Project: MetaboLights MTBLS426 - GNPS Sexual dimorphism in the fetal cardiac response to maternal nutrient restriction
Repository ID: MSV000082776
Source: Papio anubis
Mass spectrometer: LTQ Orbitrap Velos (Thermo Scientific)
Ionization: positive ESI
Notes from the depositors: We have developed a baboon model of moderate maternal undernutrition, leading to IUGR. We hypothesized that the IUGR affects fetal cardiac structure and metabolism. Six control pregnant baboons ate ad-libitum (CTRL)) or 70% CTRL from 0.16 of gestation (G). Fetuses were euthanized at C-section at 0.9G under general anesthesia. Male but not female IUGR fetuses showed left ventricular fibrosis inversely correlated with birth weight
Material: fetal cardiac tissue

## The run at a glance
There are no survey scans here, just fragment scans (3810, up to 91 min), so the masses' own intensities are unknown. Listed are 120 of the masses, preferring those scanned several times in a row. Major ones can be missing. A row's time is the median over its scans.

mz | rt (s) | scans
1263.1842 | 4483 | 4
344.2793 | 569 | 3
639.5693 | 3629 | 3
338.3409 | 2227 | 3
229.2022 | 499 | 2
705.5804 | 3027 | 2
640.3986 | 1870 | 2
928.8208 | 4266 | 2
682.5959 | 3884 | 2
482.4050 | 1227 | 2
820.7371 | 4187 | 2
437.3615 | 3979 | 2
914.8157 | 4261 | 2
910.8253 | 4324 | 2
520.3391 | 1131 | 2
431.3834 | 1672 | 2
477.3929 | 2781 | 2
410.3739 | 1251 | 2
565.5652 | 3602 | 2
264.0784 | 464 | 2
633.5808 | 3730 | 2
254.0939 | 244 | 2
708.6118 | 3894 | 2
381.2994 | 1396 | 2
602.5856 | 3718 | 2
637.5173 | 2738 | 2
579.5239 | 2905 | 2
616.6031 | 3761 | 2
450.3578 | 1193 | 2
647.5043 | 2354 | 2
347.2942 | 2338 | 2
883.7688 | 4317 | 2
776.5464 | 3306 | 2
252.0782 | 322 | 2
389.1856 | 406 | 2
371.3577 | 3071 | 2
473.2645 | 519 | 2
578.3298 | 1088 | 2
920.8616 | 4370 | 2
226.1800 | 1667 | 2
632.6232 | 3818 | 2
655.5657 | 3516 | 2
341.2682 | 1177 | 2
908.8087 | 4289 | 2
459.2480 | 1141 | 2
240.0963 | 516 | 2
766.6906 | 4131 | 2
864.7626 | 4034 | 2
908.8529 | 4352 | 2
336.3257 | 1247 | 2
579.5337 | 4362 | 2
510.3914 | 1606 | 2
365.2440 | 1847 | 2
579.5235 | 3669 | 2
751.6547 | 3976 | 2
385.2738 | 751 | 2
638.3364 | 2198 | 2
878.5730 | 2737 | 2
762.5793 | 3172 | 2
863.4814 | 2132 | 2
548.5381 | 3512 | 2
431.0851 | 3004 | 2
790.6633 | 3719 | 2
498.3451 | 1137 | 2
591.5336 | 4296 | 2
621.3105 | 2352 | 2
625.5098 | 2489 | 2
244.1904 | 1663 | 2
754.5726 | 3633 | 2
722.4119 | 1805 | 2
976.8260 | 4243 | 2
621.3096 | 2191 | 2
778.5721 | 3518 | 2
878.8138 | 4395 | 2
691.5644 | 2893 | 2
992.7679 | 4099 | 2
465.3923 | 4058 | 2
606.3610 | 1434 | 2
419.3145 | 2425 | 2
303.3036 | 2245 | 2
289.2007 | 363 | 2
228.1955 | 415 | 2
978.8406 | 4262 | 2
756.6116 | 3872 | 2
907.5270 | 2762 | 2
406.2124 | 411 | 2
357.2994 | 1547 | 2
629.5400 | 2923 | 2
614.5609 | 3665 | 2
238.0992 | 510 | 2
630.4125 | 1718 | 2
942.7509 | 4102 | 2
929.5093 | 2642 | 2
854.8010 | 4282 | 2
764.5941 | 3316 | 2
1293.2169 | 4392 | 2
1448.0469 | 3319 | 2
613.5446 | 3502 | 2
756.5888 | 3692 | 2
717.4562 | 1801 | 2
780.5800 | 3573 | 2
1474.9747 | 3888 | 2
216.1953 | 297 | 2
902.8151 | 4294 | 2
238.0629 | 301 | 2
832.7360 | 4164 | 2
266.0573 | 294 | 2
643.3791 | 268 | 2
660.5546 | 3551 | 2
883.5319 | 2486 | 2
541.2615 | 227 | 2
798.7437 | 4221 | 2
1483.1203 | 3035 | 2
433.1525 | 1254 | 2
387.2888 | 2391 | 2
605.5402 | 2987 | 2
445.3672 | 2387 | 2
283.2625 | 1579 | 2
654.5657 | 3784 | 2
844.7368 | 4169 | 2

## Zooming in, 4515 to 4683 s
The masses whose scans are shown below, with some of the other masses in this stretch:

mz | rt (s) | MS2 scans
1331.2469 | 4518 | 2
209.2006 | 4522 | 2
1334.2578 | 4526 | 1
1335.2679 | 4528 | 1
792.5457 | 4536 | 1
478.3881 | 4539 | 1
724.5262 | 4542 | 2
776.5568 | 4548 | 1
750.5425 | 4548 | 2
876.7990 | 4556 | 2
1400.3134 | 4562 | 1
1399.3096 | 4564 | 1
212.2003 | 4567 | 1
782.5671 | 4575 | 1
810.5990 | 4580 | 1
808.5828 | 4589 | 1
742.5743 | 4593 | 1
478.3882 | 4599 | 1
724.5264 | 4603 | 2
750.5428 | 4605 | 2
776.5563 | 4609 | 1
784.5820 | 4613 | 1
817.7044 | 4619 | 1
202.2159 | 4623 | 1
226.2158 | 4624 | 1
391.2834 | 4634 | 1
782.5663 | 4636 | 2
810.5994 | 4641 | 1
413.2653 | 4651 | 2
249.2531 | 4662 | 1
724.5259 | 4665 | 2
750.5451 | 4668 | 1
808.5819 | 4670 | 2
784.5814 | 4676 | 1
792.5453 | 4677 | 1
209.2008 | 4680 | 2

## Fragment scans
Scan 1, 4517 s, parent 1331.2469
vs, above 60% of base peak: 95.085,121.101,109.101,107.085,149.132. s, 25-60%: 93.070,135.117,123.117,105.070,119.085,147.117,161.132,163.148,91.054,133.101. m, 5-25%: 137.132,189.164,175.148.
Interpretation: Fragments with one fitting formula: 163.148 C12H19+, 161.132 C12H17+, 149.132 C11H17+, 147.117 C11H15+, 137.132 C10H17+, 135.117 C10H15+, 133.101 C10H13+, 123.117 C9H15+, 121.101 C9H13+, 119.085 C9H11+, 109.101 C8H13+, 107.085 C8H11+, 105.070 C8H9+, 95.085 C7H11+, 93.070 C7H9+, 91.054 C7H7+. Commonly read as 91.054 (benzyl or tropylium), though other structures fit.

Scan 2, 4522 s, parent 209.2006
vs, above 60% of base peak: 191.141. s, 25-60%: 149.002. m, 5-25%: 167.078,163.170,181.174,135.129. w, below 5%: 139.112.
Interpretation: Composition C13H25N2+; not identified further. This scan alone may not settle the call. Some main peaks are unassigned, so the spectrum may be mixed.

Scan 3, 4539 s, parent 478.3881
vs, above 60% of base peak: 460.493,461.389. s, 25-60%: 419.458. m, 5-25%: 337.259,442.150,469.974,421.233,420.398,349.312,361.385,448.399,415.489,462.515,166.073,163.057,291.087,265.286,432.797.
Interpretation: Best ion formula, uncertain: C29H52NO4+. Some main peaks are unassigned, so the spectrum may be mixed.

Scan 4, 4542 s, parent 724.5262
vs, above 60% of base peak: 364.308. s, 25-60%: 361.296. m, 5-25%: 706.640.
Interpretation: Best ion formula, uncertain: C41H75NO7P+.

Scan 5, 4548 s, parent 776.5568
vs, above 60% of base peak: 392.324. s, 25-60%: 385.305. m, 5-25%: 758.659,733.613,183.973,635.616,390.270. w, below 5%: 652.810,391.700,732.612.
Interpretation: Composition C45H79NO7P+; not identified further. This scan alone may not settle the call.

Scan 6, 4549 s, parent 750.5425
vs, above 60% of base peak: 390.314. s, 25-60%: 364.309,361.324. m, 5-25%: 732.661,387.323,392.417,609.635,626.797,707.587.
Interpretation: Composition C43H77NO7P+; not identified further. Likely class: Glycerophospholipids. This scan alone may not settle the call.

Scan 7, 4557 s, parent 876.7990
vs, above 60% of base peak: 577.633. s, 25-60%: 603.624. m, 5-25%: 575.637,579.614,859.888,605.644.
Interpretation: Composition C55H106NO6+; not identified further. This scan alone may not settle the call.

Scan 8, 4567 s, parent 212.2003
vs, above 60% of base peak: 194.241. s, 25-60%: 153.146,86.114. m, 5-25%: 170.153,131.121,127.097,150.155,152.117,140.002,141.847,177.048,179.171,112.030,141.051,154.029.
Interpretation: Best ion formula, uncertain: C13H26NO+. Some main peaks are unassigned, so the spectrum may be mixed.

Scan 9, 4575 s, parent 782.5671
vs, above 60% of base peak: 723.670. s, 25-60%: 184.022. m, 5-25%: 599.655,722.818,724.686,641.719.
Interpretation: Best ion formula, uncertain: C44H81NO8P+. Some main peaks are unassigned, so the spectrum may be mixed.

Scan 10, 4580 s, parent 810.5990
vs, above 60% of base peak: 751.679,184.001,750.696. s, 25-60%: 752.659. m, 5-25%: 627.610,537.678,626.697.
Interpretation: Best ion formula, uncertain: C46H85NO8P+. Some main peaks are unassigned, so the spectrum may be mixed.

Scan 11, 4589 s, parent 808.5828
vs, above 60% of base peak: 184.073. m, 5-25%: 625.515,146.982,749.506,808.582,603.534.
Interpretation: Best ion formula, uncertain: C46H83NO8P+. This scan alone may not settle the call.
Peak formulas, by exact mass:
  184.073 C5H15NO4P+
  603.534 C39H71O4+
  808.582 C46H83NO8P+ precursor

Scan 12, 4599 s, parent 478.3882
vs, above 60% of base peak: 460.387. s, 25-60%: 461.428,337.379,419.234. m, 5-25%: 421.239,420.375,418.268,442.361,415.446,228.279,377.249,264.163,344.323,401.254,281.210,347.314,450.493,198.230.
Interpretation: Best ion formula, uncertain: C29H52NO4+. Some main peaks are unassigned, so the spectrum may be mixed.

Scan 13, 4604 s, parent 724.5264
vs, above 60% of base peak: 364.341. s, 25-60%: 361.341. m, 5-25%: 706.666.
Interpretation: Composition C41H75NO7P+; not identified further. This scan alone may not settle the call. Some main peaks are unassigned, so the spectrum may be mixed.

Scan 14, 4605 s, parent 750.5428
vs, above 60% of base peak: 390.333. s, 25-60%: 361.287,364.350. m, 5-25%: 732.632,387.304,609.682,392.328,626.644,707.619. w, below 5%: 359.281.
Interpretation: Composition C43H77NO7P+; not identified further. This scan alone may not settle the call.

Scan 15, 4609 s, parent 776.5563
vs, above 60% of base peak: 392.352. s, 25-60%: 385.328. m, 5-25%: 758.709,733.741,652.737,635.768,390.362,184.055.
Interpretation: Tentatively the lipid PE 40:5 (C45H80NO8P, [M+H-H2O]+).
Peak formulas, by exact mass:
  392.352 C25H46NO2+

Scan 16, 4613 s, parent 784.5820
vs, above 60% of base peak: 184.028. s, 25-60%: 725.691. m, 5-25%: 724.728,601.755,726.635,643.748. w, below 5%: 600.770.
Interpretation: Best ion formula, uncertain: C44H83NO8P+. This scan alone may not settle the call.
Peak formulas, by exact mass:
  184.028 C8H9O3P+•

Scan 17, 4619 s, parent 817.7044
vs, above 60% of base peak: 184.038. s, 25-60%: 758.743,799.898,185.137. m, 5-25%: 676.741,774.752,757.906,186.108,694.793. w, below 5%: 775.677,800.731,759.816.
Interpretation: Best ion formula, uncertain: C47H96N2O6P+. What was isolated is the M+2 isotope of that ion.

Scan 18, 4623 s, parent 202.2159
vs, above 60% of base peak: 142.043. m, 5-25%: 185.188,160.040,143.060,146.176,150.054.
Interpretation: Best ion formula, uncertain: C12H28NO+. Some main peaks are unassigned, so the spectrum may be mixed.

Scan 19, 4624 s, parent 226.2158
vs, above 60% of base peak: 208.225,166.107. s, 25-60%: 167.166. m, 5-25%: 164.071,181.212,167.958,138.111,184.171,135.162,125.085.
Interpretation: Best ion formula, uncertain: C14H28NO+. This scan alone may not settle the call. Some main peaks are unassigned, so the spectrum may be mixed.

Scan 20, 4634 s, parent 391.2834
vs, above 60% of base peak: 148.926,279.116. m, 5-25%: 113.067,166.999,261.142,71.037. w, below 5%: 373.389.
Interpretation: Best ion formula, uncertain: C24H39O4+. This scan alone may not settle the call. Some main peaks are unassigned, so the spectrum may be mixed.

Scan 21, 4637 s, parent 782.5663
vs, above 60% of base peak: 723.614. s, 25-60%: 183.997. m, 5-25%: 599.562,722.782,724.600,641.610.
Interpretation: Best ion formula, uncertain: C44H81NO8P+. This scan alone may not settle the call. Some main peaks are unassigned, so the spectrum may be mixed.

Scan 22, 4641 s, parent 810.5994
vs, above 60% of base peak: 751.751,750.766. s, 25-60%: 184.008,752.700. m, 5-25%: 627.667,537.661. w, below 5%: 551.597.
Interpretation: Best ion formula, uncertain: C46H85NO8P+. Some main peaks are unassigned, so the spectrum may be mixed.

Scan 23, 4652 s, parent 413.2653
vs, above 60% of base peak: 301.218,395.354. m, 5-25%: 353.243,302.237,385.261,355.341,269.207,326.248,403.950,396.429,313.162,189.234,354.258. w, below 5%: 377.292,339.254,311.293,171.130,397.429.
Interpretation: Best ion formula, uncertain: C24H38NaO4+.

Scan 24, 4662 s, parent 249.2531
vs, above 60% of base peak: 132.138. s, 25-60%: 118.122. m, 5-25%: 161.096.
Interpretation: Fragments with one fitting formula: 132.138 C7H18NO+, 118.122 C6H16NO+.

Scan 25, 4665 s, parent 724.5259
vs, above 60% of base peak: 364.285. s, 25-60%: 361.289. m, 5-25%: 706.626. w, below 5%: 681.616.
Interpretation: Composition C41H75NO7P+; not identified further. Likely class: Glycerophospholipids. This scan alone may not settle the call.
Peak formulas, by exact mass:
  361.289 C27H37+
  364.285 C22H38NO3+

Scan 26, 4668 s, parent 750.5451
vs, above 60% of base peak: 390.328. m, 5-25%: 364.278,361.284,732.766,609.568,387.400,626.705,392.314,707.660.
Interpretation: Best ion formula, uncertain: C43H77NO7P+. This scan alone may not settle the call.
Peak formulas, by exact mass:
  387.400 C28H51+
  392.314 C24H42NO3+

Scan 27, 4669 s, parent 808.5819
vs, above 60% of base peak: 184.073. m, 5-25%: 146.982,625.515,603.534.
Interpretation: Tentatively the lipid PC 38:5 (C46H82NO8P, [M+H]+).
Peak formulas, by exact mass:
  184.073 C5H15NO4P+
  603.534 C39H71O4+
  625.515 C34H74O7P+

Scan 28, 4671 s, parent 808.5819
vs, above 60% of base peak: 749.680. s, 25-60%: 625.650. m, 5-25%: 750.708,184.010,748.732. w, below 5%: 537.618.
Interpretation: Composition C46H83NO8P+; not identified further. This scan alone may not settle the call. Some main peaks are unassigned, so the spectrum may be mixed.

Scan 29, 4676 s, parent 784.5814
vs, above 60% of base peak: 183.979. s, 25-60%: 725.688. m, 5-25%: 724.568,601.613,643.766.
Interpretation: Tentatively the lipid PC 36:3 (C44H82NO8P, [M+H]+). This scan alone may not settle the call.

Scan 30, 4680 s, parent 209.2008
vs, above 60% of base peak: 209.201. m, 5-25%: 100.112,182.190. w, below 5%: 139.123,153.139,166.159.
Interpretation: C13H25N2+; most likely C13H24N2 as [M+H]+. No structure assigned.
Peak formulas, by exact mass:
  100.112 C6H14N+
  139.123 C8H15N2+
  153.139 C9H17N2+
  166.159 C11H20N+
  182.190 C12H24N+
  209.201 C13H25N2+ precursor

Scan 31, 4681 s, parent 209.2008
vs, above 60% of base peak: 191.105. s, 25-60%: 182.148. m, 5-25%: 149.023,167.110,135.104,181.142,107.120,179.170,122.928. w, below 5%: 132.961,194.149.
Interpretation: Composition C13H25N2+; not identified further. This scan alone may not settle the call. Some main peaks are unassigned, so the spectrum may be mixed.

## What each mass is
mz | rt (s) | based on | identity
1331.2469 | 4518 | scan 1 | no label
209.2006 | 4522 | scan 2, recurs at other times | probably C13H25N2+ (the spectrum may be mixed) (perhaps background, or a peak's tail)
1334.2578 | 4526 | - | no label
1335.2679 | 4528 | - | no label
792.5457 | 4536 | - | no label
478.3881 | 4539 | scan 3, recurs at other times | tentatively C29H52NO4+ (the spectrum may be mixed) (perhaps background, or a peak's tail)
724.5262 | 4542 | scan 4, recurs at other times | tentatively C41H75NO7P+ (perhaps background, or a peak's tail)
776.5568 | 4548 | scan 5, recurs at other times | probably C45H79NO7P+ (perhaps background, or a peak's tail)
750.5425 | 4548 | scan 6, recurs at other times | probably C43H77NO7P+ (perhaps background, or a peak's tail)
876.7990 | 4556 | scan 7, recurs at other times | probably C55H106NO6+ (perhaps background, or a peak's tail)
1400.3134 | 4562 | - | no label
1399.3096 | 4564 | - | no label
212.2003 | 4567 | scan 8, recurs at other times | tentatively C13H26NO+ (the spectrum may be mixed) (perhaps background, or a peak's tail)
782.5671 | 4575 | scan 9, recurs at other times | tentatively C44H81NO8P+ (the spectrum may be mixed) (perhaps background, or a peak's tail)
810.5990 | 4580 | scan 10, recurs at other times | tentatively C46H85NO8P+ (the spectrum may be mixed) (perhaps background, or a peak's tail)
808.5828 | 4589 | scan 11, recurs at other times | tentatively C46H83NO8P+ (perhaps background, or a peak's tail)
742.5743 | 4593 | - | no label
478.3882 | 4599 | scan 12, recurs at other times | tentatively C29H52NO4+ (the spectrum may be mixed) (perhaps background, or a peak's tail)
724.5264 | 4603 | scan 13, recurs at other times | probably C41H75NO7P+ (the spectrum may be mixed) (perhaps background, or a peak's tail)
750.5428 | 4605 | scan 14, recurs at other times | probably C43H77NO7P+ (perhaps background, or a peak's tail)
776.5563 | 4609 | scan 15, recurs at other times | tentatively PE 40:5, C45H80NO8P [M+H-H2O]+ (perhaps background, or a peak's tail)
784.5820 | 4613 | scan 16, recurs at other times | tentatively C44H83NO8P+ (perhaps background, or a peak's tail)
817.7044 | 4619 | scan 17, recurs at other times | perhaps an isotope peak of C47H96N2O6P+ (perhaps background, or a peak's tail)
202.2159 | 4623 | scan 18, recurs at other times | tentatively C12H28NO+ (the spectrum may be mixed) (perhaps background, or a peak's tail)
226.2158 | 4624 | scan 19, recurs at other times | tentatively C14H28NO+ (the spectrum may be mixed) (perhaps background, or a peak's tail)
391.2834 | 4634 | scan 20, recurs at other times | tentatively C24H39O4+ (the spectrum may be mixed) (perhaps background, or a peak's tail)
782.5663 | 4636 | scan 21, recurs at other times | tentatively C44H81NO8P+ (the spectrum may be mixed) (perhaps background, or a peak's tail)
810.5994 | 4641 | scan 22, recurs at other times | tentatively C46H85NO8P+ (the spectrum may be mixed) (perhaps background, or a peak's tail)
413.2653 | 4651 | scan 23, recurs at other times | tentatively C24H38NaO4+ (perhaps background, or a peak's tail)
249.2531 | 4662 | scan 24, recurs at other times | no label (perhaps background, or a peak's tail)
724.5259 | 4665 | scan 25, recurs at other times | probably C41H75NO7P+ (perhaps background, or a peak's tail)
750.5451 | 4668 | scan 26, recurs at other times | tentatively C43H77NO7P+ (perhaps background, or a peak's tail)
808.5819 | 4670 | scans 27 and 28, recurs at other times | tentatively PC 38:5, C46H82NO8P [M+H]+ (perhaps background, or a peak's tail)
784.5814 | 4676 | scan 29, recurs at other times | tentatively PC 36:3, C44H82NO8P [M+H]+ (perhaps background, or a peak's tail)
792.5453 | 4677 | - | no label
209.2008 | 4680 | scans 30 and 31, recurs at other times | probably C13H24N2 [M+H]+ (perhaps background, or a peak's tail)